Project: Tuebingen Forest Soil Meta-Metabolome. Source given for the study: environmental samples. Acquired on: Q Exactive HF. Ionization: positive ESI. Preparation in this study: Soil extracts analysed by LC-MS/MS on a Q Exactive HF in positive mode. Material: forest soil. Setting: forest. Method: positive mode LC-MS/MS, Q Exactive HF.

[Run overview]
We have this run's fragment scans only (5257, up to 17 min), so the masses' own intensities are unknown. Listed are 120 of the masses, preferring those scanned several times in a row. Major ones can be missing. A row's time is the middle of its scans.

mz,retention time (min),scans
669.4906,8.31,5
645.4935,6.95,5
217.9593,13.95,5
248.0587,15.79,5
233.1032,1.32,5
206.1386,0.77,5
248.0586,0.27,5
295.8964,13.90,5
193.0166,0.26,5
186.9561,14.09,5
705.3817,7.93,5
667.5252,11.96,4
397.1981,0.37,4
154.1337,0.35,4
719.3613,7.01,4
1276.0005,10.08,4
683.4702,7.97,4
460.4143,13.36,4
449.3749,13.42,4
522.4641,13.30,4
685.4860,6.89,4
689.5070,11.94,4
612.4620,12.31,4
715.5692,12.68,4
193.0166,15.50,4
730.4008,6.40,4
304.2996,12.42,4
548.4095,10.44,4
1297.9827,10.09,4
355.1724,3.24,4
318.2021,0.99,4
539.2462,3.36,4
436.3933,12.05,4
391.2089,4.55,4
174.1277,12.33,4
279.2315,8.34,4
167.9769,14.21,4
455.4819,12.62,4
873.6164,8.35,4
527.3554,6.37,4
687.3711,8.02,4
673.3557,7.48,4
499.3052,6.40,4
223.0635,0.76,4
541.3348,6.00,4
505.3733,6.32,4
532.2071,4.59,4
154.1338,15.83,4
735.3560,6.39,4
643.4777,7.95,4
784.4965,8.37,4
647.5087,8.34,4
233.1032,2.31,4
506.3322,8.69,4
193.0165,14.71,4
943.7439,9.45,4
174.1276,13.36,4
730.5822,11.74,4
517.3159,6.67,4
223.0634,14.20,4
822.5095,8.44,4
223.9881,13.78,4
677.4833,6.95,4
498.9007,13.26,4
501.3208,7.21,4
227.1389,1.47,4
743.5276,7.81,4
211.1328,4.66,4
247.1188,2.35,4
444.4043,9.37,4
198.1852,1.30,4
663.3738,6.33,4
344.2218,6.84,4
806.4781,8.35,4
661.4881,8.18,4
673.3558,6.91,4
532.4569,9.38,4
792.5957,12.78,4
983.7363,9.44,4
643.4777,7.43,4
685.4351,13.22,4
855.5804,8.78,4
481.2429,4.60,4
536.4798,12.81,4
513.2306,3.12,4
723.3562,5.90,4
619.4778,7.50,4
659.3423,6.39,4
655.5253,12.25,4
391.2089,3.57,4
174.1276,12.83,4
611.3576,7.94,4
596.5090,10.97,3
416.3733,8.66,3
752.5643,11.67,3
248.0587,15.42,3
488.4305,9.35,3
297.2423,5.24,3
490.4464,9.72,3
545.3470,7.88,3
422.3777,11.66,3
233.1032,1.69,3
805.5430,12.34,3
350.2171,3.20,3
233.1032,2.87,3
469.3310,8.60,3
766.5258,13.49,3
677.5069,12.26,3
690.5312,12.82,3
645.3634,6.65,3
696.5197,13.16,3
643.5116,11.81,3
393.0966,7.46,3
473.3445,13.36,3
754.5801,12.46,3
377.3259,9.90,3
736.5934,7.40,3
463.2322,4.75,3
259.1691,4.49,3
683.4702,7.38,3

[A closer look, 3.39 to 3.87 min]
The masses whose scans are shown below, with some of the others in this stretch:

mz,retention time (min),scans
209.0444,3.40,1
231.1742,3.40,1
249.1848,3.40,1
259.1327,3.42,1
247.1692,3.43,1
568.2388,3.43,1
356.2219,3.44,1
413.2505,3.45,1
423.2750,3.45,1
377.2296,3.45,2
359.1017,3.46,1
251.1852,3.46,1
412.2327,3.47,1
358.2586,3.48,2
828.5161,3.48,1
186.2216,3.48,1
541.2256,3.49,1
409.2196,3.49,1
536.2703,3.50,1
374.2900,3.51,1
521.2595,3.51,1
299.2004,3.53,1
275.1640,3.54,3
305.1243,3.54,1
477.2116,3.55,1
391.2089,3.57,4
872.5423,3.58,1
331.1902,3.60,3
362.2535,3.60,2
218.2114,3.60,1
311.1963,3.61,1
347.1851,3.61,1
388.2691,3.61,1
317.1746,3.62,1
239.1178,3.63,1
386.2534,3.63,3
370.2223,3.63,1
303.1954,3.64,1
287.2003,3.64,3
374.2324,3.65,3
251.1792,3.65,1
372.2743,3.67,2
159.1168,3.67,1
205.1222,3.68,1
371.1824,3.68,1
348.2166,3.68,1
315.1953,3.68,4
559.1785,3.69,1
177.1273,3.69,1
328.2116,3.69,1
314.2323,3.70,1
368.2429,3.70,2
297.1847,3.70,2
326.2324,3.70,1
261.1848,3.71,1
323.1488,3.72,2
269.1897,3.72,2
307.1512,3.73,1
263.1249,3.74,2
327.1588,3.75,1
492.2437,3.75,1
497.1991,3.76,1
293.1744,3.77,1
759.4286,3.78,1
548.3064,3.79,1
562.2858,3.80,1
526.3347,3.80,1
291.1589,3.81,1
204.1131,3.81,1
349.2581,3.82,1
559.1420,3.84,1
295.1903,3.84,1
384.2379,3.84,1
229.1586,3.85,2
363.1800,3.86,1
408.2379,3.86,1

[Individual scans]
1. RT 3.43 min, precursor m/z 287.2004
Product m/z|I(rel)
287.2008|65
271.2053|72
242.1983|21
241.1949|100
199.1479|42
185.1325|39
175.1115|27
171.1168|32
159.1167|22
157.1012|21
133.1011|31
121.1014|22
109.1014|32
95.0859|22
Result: The ion is C19H27O2+.
Peaks: 95.0859: C7H11+; 109.1014: C8H13+; 157.1012: C12H13+; 171.1168: C13H15+; 175.1115: C12H15O+; 185.1325: C14H17+; 199.1479: C15H19+ loss of C4H8O2; 241.1949: C18H25+ loss of CH2O2; 287.2008: C19H27O2+ (precursor)

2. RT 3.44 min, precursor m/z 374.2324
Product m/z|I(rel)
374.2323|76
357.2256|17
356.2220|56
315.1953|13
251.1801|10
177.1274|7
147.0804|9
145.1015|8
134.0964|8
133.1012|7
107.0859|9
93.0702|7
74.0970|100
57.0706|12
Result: The ion is C22H32NO4+.
Peaks: 57.0706: C4H9+; 74.0970: C4H12N+; 93.0702: C7H9+; 107.0859: C8H11+; 134.0964: C9H12N+; 147.0804: C10H11O+; 177.1274: C12H17O+; 251.1801: C19H23+; 315.1953: C20H27O3+ loss of C2H5NO; 356.2220: C22H30NO3+ loss of H2O; 374.2323: C22H32NO4+ (precursor)

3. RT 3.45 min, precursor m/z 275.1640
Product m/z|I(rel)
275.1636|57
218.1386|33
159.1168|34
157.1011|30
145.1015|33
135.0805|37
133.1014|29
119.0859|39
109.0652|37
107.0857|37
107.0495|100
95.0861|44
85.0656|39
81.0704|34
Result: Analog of 11-Ketotestosterone (CC12CCC(=O)C=C1CCC1C2C(=O)CC2(C)C(O)CCC12); mass difference -28.0313, -C2H4. Ion C17H23O3+, neutral C17H22O3. The formula is firmer than the structure.
Peaks: 81.0704: C6H9+; 95.0861: C7H11+; 107.0495: C7H7O+; 107.0857: C8H11+; 109.0652: C7H9O+; 119.0859: C9H11+; 135.0805: C9H11O+; 157.1011: C12H13+; 275.1636: C17H23O3+ (precursor)

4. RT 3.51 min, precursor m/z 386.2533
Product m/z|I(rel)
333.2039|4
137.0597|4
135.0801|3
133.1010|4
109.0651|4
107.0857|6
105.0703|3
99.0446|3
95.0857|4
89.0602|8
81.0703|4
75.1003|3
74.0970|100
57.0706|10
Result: The ion is C20H36NO6+.
Peaks: 57.0706: C4H9+; 81.0703: C6H9+; 89.0602: C4H9O2+; 95.0857: C7H11+; 107.0857: C8H11+

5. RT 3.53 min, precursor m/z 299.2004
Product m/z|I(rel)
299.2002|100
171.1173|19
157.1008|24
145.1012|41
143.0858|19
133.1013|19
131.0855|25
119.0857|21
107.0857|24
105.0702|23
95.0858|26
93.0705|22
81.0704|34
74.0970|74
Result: The ion is C20H27O2+.
Peaks: 81.0704: C6H9+; 93.0705: C7H9+; 95.0858: C7H11+; 105.0702: C8H9+; 107.0857: C8H11+; 119.0857: C9H11+; 143.0858: C11H11+; 157.1008: C12H13+; 171.1173: C13H15+; 299.2002: C20H27O2+ (precursor)

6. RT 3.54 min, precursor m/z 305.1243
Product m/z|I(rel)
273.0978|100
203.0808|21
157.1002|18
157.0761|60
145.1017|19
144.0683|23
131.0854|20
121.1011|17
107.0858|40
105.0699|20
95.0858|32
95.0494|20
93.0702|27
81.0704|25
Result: Neutral losses: CH4O to 273.0978. Formula candidates: C14H17N4O4+, score 0.63. If right, neutral C14H16N4O4, [M+H]+. Assuming C14H17N4O4+: assigned ions: 273.0978 C13H13N4O3+, 203.0808 C11H11N2O2+, 157.0761 C10H9N2+, 107.0858 C8H11+, 105.0699 C8H9+, 95.0858 C7H11+, 95.0494 C6H7O+, 93.0702 C7H9+, 81.0704 C6H9+.

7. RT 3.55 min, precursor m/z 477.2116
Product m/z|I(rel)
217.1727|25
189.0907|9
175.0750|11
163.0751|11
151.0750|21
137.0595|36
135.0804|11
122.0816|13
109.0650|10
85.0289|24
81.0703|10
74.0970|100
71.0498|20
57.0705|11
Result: Tentative composition C25H33O9+.
Peaks: 57.0705: C4H9+; 71.0498: C4H7O+; 81.0703: C6H9+; 85.0289: C4H5O2+; 109.0650: C7H9O+; 135.0804: C9H11O+; 137.0595: C8H9O2+; 151.0750: C9H11O2+; 163.0751: C10H11O2+; 175.0750: C11H11O2+; 189.0907: C12H13O2+

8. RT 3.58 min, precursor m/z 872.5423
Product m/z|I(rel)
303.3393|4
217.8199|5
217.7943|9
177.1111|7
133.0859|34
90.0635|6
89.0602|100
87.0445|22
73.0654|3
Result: Likely OCCOCCOCCOCCOCCOCCOCCOCCOCCOCCOCCOCCOCCOCCOCCOCCOCCOCCOCCO (C38H78O20, [M+NH4]+). Likely class: Organooxygen compounds.
Peaks: 87.0445: C4H7O2+; 89.0602: C4H9O2+ from *CCOCCO
Structure candidates for C38H78O20 [M+NH4]+, most likely first: OCCOCCOCCOCCOCCOCCOCCOCCOCCOCCOCCOCCOCCOCCOCCOCCOCCOCCOCCO: 0.72; not listed: 0.28

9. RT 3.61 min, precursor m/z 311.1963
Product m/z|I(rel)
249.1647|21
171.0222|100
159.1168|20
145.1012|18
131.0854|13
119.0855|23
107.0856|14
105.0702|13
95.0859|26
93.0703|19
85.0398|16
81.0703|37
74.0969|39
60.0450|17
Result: Tentative composition C16H27N2O4+. The call may need more than this one scan.
Peaks: 60.0450: C2H6NO+; 74.0969: C4H12N+; 81.0703: C6H9+; 85.0398: C3H5N2O+; 93.0703: C7H9+; 95.0859: C7H11+; 105.0702: C8H9+; 107.0856: C8H11+; 119.0855: C9H11+
Structure candidates for C16H26N2O4 [M+H]+, most likely first: COc1cc(CCC(O)CC(=O)NCCCCN)ccc1O (in silico): 0.10; not listed: 0.90

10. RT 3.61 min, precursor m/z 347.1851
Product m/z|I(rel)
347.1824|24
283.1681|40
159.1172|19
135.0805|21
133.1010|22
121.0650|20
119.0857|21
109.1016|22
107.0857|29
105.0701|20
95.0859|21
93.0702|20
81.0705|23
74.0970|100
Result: The ion is C20H27O5+.
Peaks: 81.0705: C6H9+; 93.0702: C7H9+; 95.0859: C7H11+; 105.0701: C8H9+; 107.0857: C8H11+; 109.1016: C8H13+; 119.0857: C9H11+; 121.0650: C8H9O+; 135.0805: C9H11O+; 347.1824: C20H27O5+ (precursor)

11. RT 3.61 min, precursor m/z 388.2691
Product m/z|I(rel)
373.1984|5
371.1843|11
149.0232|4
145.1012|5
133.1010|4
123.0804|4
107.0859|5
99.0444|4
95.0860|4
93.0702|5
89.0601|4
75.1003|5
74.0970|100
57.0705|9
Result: Tentative composition C20H38NO6+.
Peaks: 57.0705: C4H9+; 93.0702: C7H9+; 107.0859: C8H11+; 149.0232: C8H5O3+

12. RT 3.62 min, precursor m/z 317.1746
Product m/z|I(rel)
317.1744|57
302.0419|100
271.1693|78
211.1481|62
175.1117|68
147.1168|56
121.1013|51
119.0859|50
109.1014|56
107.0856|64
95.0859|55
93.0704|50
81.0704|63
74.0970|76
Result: Tentative composition C19H25O4+.
Peaks: 81.0704: C6H9+; 93.0704: C7H9+; 95.0859: C7H11+; 107.0856: C8H11+; 109.1014: C8H13+; 119.0859: C9H11+; 175.1117: C12H15O+; 211.1481: C16H19+; 271.1693: C18H23O2+ loss of CH2O2; 317.1744: C19H25O4+ (precursor)

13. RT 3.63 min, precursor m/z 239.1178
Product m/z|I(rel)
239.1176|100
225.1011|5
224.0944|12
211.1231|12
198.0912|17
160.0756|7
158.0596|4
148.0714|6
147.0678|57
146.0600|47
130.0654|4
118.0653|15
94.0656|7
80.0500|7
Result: The ion is C15H15N2O+.
Peaks: 80.0500: C5H6N+; 94.0656: C6H8N+; 118.0653: C8H8N+; 130.0654: C9H8N+; 146.0600: C9H8NO+ loss of C6H7N; 147.0678: C9H9NO+•; 158.0596: C10H8NO+ loss of C5H7N; 160.0756: C10H10NO+ loss of C5H5N; 198.0912: C13H12NO+ loss of C2H3N; 211.1231: C14H15N2+ loss of CO; 224.0944: C14H12N2O+•; 239.1176: C15H15N2O+ (precursor)

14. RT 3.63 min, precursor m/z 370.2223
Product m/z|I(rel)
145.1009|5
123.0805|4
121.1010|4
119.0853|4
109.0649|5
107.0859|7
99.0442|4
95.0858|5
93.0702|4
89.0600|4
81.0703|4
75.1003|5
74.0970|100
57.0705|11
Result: Tentative composition C19H32NO6+.
Peaks: 57.0705: C4H9+; 81.0703: C6H9+; 89.0600: C4H9O2+; 95.0858: C7H11+; 107.0859: C8H11+; 109.0649: C7H9O+; 119.0853: C9H11+

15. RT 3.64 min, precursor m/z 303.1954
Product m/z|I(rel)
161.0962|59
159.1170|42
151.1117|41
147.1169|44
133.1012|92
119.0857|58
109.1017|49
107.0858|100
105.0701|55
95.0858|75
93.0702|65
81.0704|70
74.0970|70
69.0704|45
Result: The ion is C19H27O3+.
Peaks: 69.0704: C5H9+; 81.0704: C6H9+; 93.0702: C7H9+; 95.0858: C7H11+; 105.0701: C8H9+; 107.0858: C8H11+; 109.1017: C8H13+; 119.0857: C9H11+; 151.1117: C10H15O+; 161.0962: C11H13O+

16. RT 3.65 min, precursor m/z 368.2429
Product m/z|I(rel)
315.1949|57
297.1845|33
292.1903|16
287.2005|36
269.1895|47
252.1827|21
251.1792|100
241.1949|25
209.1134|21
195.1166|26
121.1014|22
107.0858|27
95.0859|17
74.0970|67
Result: The ion is C20H34NO5+.
Peaks: 95.0859: C7H11+; 107.0858: C8H11+; 195.1166: C15H15+; 241.1949: C18H25+; 251.1792: C19H23+; 269.1895: C19H25O+; 287.2005: C19H27O2+; 292.1903: C17H26NO3+ loss of C3H8O2; 297.1845: C20H25O2+; 315.1949: C20H27O3+ loss of 2 H2O + NH3

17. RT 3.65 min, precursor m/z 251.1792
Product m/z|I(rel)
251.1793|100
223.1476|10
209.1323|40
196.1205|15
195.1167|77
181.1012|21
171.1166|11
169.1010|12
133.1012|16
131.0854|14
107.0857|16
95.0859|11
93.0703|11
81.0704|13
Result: The ion is C19H23+.
Peaks: 81.0704: C6H9+; 93.0703: C7H9+; 95.0859: C7H11+; 107.0857: C8H11+; 169.1010: C13H13+ loss of C6H10; 171.1166: C13H15+ loss of C6H8; 181.1012: C14H13+ loss of C5H10; 195.1167: C15H15+ loss of C4H8; 209.1323: C16H17+ loss of C3H6; 223.1476: C17H19+ loss of C2H4; 251.1793: C19H23+ (precursor)

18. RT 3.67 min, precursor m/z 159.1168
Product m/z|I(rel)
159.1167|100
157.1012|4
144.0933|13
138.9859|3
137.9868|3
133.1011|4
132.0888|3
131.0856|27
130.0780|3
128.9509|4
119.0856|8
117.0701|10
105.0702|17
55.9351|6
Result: The ion is C12H15+.
Peaks: 105.0702: C8H9+ loss of C4H6; 117.0701: C9H9+ loss of C3H6; 119.0856: C9H11+ loss of C3H4; 144.0933: C11H12+•

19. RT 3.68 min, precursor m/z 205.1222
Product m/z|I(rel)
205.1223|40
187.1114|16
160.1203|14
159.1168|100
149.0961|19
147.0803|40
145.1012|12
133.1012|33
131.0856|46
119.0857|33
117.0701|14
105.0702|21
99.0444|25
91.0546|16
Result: The ion is C13H17O2+.
Peaks: 91.0546: C7H7+; 99.0444: C5H7O2+; 105.0702: C8H9+; 117.0701: C9H9+ loss of C4H8O2; 119.0857: C9H11+ loss of C4H6O2; 147.0803: C10H11O+ loss of C3H6O; 149.0961: C10H13O+ loss of C3H4O; 187.1114: C13H15O+ loss of H2O; 205.1223: C13H17O2+ (precursor)

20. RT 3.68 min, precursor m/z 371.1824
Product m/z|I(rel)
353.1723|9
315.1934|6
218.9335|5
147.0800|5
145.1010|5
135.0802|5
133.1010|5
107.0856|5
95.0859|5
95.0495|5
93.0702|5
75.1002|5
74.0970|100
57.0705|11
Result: Ion C20H28NaO5+, likely [M+Na]+ of C20H28O5; structure open. Much of the strong signal is not assigned to this ion.

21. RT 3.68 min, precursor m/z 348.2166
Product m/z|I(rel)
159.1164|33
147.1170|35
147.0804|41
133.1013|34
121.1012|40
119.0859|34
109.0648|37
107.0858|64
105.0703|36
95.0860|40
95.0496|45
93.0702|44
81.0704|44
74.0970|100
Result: The ion is C20H30NO4+.
Peaks: 81.0704: C6H9+; 93.0702: C7H9+; 95.0496: C6H7O+; 95.0860: C7H11+; 105.0703: C8H9+; 107.0858: C8H11+; 109.0648: C7H9O+; 119.0859: C9H11+; 147.0804: C10H11O+

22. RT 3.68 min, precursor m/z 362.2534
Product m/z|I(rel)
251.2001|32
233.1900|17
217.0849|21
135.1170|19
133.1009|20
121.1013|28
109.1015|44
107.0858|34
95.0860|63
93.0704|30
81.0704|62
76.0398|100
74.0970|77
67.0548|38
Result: Ion C18H36NO6+, likely [M+H]+ of C18H35NO6; structure open. Likely class: Carboxylic acids and derivatives.
Peaks: 67.0548: C5H7+; 74.0970: C4H12N+; 76.0398: C2H6NO2+; 81.0704: C6H9+; 93.0704: C7H9+; 95.0860: C7H11+; 107.0858: C8H11+; 109.1015: C8H13+; 233.1900: C16H25O+; 251.2001: C16H27O2+
Structure candidates for C18H35NO6 [M+H]+, most likely first: O=C(O)CNC(=O)CCCCCCCC(O)C(O)CCCCCCO (in silico): 0.16; not listed: 0.84

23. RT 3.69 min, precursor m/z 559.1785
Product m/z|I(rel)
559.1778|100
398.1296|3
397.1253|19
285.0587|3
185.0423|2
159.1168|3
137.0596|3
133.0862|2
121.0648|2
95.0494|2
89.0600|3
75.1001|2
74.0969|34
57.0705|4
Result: Tentative composition C26H32NaO12+.

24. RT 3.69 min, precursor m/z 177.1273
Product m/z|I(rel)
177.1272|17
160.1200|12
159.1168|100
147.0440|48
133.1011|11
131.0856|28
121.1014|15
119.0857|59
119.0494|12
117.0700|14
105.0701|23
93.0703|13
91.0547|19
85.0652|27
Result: Ion C12H17O+, likely [M+H]+ of C12H16O; structure open.
Peaks: 85.0652: C5H9O+ loss of C7H8; 91.0547: C7H7+ loss of C5H10O; 93.0703: C7H9+ loss of C5H8O; 105.0701: C8H9+ loss of C4H8O; 117.0700: C9H9+ loss of C3H8O; 119.0494: C8H7O+ loss of C4H10; 119.0857: C9H11+ loss of C3H6O; 177.1272: C12H17O+ (precursor)

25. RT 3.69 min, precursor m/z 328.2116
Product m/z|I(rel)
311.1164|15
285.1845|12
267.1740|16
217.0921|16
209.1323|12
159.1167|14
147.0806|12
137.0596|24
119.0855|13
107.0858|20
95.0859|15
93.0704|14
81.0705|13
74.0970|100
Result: The ion is C17H30NO5+.
Peaks: 81.0705: C6H9+; 93.0704: C7H9+; 95.0859: C7H11+; 107.0858: C8H11+; 119.0855: C9H11+; 137.0596: C8H9O2+; 147.0806: C10H11O+; 209.1323: C16H17+

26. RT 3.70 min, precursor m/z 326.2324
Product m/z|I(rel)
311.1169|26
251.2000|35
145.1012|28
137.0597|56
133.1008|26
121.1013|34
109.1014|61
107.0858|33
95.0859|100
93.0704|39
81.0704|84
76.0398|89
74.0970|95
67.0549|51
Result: Tentatively the lipid FA 16:2;O amide of glycine (C18H31NO4, [M+H]+).
Peaks: 67.0549: C5H7+; 74.0970: C4H12N+; 76.0398: C2H6NO2+; 81.0704: C6H9+; 93.0704: C7H9+; 95.0859: C7H11+; 107.0858: C8H11+; 109.1014: C8H13+; 137.0597: C8H9O2+; 251.2000: C16H27O2+ loss of C2H5NO2

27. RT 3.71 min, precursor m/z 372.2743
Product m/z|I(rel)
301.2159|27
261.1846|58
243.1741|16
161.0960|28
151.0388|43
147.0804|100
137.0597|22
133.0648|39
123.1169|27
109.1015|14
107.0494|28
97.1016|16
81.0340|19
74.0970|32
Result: Tentative composition C20H38NO5+.
Peaks: 74.0970: C4H12N+; 81.0340: C5H5O+; 97.1016: C7H13+; 107.0494: C7H7O+; 109.1015: C8H13+; 133.0648: C9H9O+; 137.0597: C8H9O2+; 147.0804: C10H11O+; 151.0388: C8H7O3+; 161.0960: C11H13O+; 243.1741: C17H23O+; 261.1846: C17H25O2+; 301.2159: C20H29O2+

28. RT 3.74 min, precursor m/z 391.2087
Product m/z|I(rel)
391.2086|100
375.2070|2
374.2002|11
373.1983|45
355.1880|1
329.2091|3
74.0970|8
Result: Ion C20H32NaO6+, likely [M+Na]+ of C20H32O6; structure open.
Peaks: 329.2091: C19H30NaO3+ loss of CH2O3; 373.1983: C20H30NaO5+ loss of H2O; 391.2086: C20H32NaO6+ (precursor)

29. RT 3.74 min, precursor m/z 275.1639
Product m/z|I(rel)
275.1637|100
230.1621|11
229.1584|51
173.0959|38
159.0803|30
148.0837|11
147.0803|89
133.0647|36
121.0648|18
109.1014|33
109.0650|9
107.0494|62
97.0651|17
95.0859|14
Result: The ion is C17H23O3+. Likely class: Prenol lipids.
Peaks: 95.0859: C7H11+; 97.0651: C6H9O+; 107.0494: C7H7O+; 109.0650: C7H9O+; 109.1014: C8H13+; 121.0648: C8H9O+; 133.0647: C9H9O+; 147.0803: C10H11O+; 159.0803: C11H11O+; 173.0959: C12H13O+; 229.1584: C16H21O+ loss of CH2O2; 275.1637: C17H23O3+ (precursor)

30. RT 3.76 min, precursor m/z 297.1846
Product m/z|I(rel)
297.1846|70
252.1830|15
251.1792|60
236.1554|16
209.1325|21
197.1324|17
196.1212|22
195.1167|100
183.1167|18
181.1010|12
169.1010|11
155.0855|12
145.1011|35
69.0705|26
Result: The ion is C20H25O2+. Likely class: Prenol lipids.
Peaks: 69.0705: C5H9+; 155.0855: C12H11+; 169.1010: C13H13+; 181.1010: C14H13+; 183.1167: C14H15+; 195.1167: C15H15+; 197.1324: C15H17+; 209.1325: C16H17+ loss of C4H8O2; 236.1554: C18H20+•; 251.1792: C19H23+ loss of CH2O2; 297.1846: C20H25O2+ (precursor)

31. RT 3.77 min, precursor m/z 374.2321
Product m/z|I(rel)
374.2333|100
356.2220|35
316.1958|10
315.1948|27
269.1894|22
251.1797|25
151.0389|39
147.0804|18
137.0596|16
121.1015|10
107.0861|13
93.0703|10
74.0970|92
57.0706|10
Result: The ion is C22H32NO4+.
Peaks: 57.0706: C4H9+; 74.0970: C4H12N+; 93.0703: C7H9+; 107.0861: C8H11+; 137.0596: C8H9O2+; 147.0804: C10H11O+; 151.0389: C8H7O3+; 251.1797: C19H23+; 269.1894: C19H25O+; 315.1948: C20H27O3+ loss of C2H5NO; 356.2220: C22H30NO3+ loss of H2O; 374.2333: C22H32NO4+ (precursor)

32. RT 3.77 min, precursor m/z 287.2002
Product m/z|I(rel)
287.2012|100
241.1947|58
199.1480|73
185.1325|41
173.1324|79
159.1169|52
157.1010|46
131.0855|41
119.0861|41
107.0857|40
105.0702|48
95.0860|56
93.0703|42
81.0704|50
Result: The ion is C19H27O2+.
Peaks: 81.0704: C6H9+; 93.0703: C7H9+; 95.0860: C7H11+; 105.0702: C8H9+; 107.0857: C8H11+; 119.0861: C9H11+; 157.1010: C12H13+; 173.1324: C13H17+; 185.1325: C14H17+; 199.1480: C15H19+ loss of C4H8O2; 241.1947: C18H25+ loss of CH2O2; 287.2012: C19H27O2+ (precursor)

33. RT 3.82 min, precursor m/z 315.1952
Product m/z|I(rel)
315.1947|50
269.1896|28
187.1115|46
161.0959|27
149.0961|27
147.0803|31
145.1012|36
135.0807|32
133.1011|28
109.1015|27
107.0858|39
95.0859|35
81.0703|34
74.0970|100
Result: The ion is C20H27O3+.
Peaks: 81.0703: C6H9+; 95.0859: C7H11+; 107.0858: C8H11+; 109.1015: C8H13+; 135.0807: C9H11O+; 147.0803: C10H11O+; 149.0961: C10H13O+; 161.0959: C11H13O+; 187.1115: C13H15O+; 269.1896: C19H25O+ loss of CH2O2; 315.1947: C20H27O3+ (precursor)

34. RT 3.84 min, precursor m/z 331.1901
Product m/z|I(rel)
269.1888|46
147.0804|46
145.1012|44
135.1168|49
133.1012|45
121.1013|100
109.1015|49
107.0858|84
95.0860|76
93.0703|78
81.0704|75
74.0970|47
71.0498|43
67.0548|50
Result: The ion is C20H27O4+.
Peaks: 67.0548: C5H7+; 71.0498: C4H7O+; 81.0704: C6H9+; 93.0703: C7H9+; 95.0860: C7H11+; 107.0858: C8H11+; 109.1015: C8H13+; 147.0804: C10H11O+

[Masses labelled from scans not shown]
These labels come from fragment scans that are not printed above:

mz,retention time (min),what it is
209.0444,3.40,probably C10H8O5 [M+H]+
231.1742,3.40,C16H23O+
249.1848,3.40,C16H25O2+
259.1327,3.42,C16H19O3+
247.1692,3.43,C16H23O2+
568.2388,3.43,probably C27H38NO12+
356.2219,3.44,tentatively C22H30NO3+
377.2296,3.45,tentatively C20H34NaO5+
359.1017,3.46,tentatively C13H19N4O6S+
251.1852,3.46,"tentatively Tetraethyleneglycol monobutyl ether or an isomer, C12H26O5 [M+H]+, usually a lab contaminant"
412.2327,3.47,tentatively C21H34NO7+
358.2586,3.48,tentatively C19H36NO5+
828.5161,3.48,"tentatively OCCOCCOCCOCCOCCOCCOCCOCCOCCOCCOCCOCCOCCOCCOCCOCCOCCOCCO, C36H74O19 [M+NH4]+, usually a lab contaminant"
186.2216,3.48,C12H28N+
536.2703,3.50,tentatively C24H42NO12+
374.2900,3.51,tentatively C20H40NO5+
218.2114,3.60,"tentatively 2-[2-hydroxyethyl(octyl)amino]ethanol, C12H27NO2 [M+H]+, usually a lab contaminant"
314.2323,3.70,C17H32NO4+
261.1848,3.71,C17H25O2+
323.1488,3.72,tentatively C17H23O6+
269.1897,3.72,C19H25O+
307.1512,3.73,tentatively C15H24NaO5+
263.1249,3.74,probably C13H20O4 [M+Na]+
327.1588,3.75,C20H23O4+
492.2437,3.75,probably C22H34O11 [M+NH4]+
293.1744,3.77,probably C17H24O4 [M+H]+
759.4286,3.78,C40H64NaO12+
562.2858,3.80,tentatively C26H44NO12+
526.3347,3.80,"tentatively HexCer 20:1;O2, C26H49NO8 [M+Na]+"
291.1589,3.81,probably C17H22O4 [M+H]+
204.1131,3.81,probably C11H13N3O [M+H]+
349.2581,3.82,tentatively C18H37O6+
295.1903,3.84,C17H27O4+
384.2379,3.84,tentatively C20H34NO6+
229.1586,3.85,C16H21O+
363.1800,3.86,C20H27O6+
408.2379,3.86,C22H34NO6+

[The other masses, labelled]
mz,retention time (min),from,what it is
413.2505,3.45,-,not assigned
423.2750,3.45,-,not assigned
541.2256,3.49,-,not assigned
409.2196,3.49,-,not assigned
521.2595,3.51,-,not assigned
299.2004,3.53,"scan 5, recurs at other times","C20H27O2+ (perhaps background, or a peak's tail)"
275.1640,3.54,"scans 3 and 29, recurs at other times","C17H23O3+ (perhaps background, or a peak's tail)"
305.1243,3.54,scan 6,not assigned
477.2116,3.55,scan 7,tentatively C25H33O9+
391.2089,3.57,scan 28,probably C20H32O6 [M+Na]+
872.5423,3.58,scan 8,"likely OCCOCCOCCOCCOCCOCCOCCOCCOCCOCCOCCOCCOCCOCCOCCOCCOCCOCCOCCO, C38H78O20 [M+NH4]+, usually a lab contaminant"
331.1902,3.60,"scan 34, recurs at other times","C20H27O4+ (perhaps background, or a peak's tail)"
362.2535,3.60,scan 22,probably C18H35NO6 [M+H]+
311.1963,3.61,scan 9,tentatively C16H27N2O4+
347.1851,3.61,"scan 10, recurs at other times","C20H27O5+ (perhaps background, or a peak's tail)"
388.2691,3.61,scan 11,tentatively C20H38NO6+
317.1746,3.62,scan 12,tentatively C19H25O4+
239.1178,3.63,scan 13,C15H15N2O+
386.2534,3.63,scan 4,C20H36NO6+
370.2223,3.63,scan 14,tentatively C19H32NO6+
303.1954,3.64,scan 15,C19H27O3+
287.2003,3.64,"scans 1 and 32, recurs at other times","C19H27O2+ (perhaps background, or a peak's tail)"
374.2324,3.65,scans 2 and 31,C22H32NO4+
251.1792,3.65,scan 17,C19H23+
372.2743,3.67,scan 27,tentatively C20H38NO5+
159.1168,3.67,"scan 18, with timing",probably [M+H-H2O]+ of the molecule that gives 177.1273 (C12H16O)
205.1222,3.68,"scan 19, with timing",probably [M+H-2H2O]+ of the molecule that gives 263.1249 (C13H20O4)
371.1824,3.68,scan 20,probably C20H28O5 [M+Na]+ (the spectrum may be mixed)
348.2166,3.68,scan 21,C20H30NO4+
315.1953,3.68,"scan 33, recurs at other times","C20H27O3+ (perhaps background, or a peak's tail)"
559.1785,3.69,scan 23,tentatively C26H32NaO12+
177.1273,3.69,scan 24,probably C12H16O [M+H]+
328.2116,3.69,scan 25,C17H30NO5+
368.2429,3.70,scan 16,C20H34NO5+
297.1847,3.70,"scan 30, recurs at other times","C20H25O2+ (perhaps background, or a peak's tail)"
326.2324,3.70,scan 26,"tentatively FA 16:2;O amide of glycine, C18H31NO4 [M+H]+"
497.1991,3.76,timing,probably [M+Na]+ of the molecule that gives 492.2437 (C22H34O11)
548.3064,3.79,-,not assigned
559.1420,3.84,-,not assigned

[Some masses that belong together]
- At 3.69 min, 2 masses probably come from one molecule, C12H16O: 177.1273 [M+H]+ and 159.1168 [M+H-H2O]+.
- At 3.74 min, 2 masses probably come from one molecule, C13H20O4: 263.1249 [M+Na]+ and 205.1222 [M+H-2H2O]+.
- At 3.75 min, 2 masses probably come from one molecule, C22H34O11: 492.2437 [M+NH4]+ and 497.1991 [M+Na]+.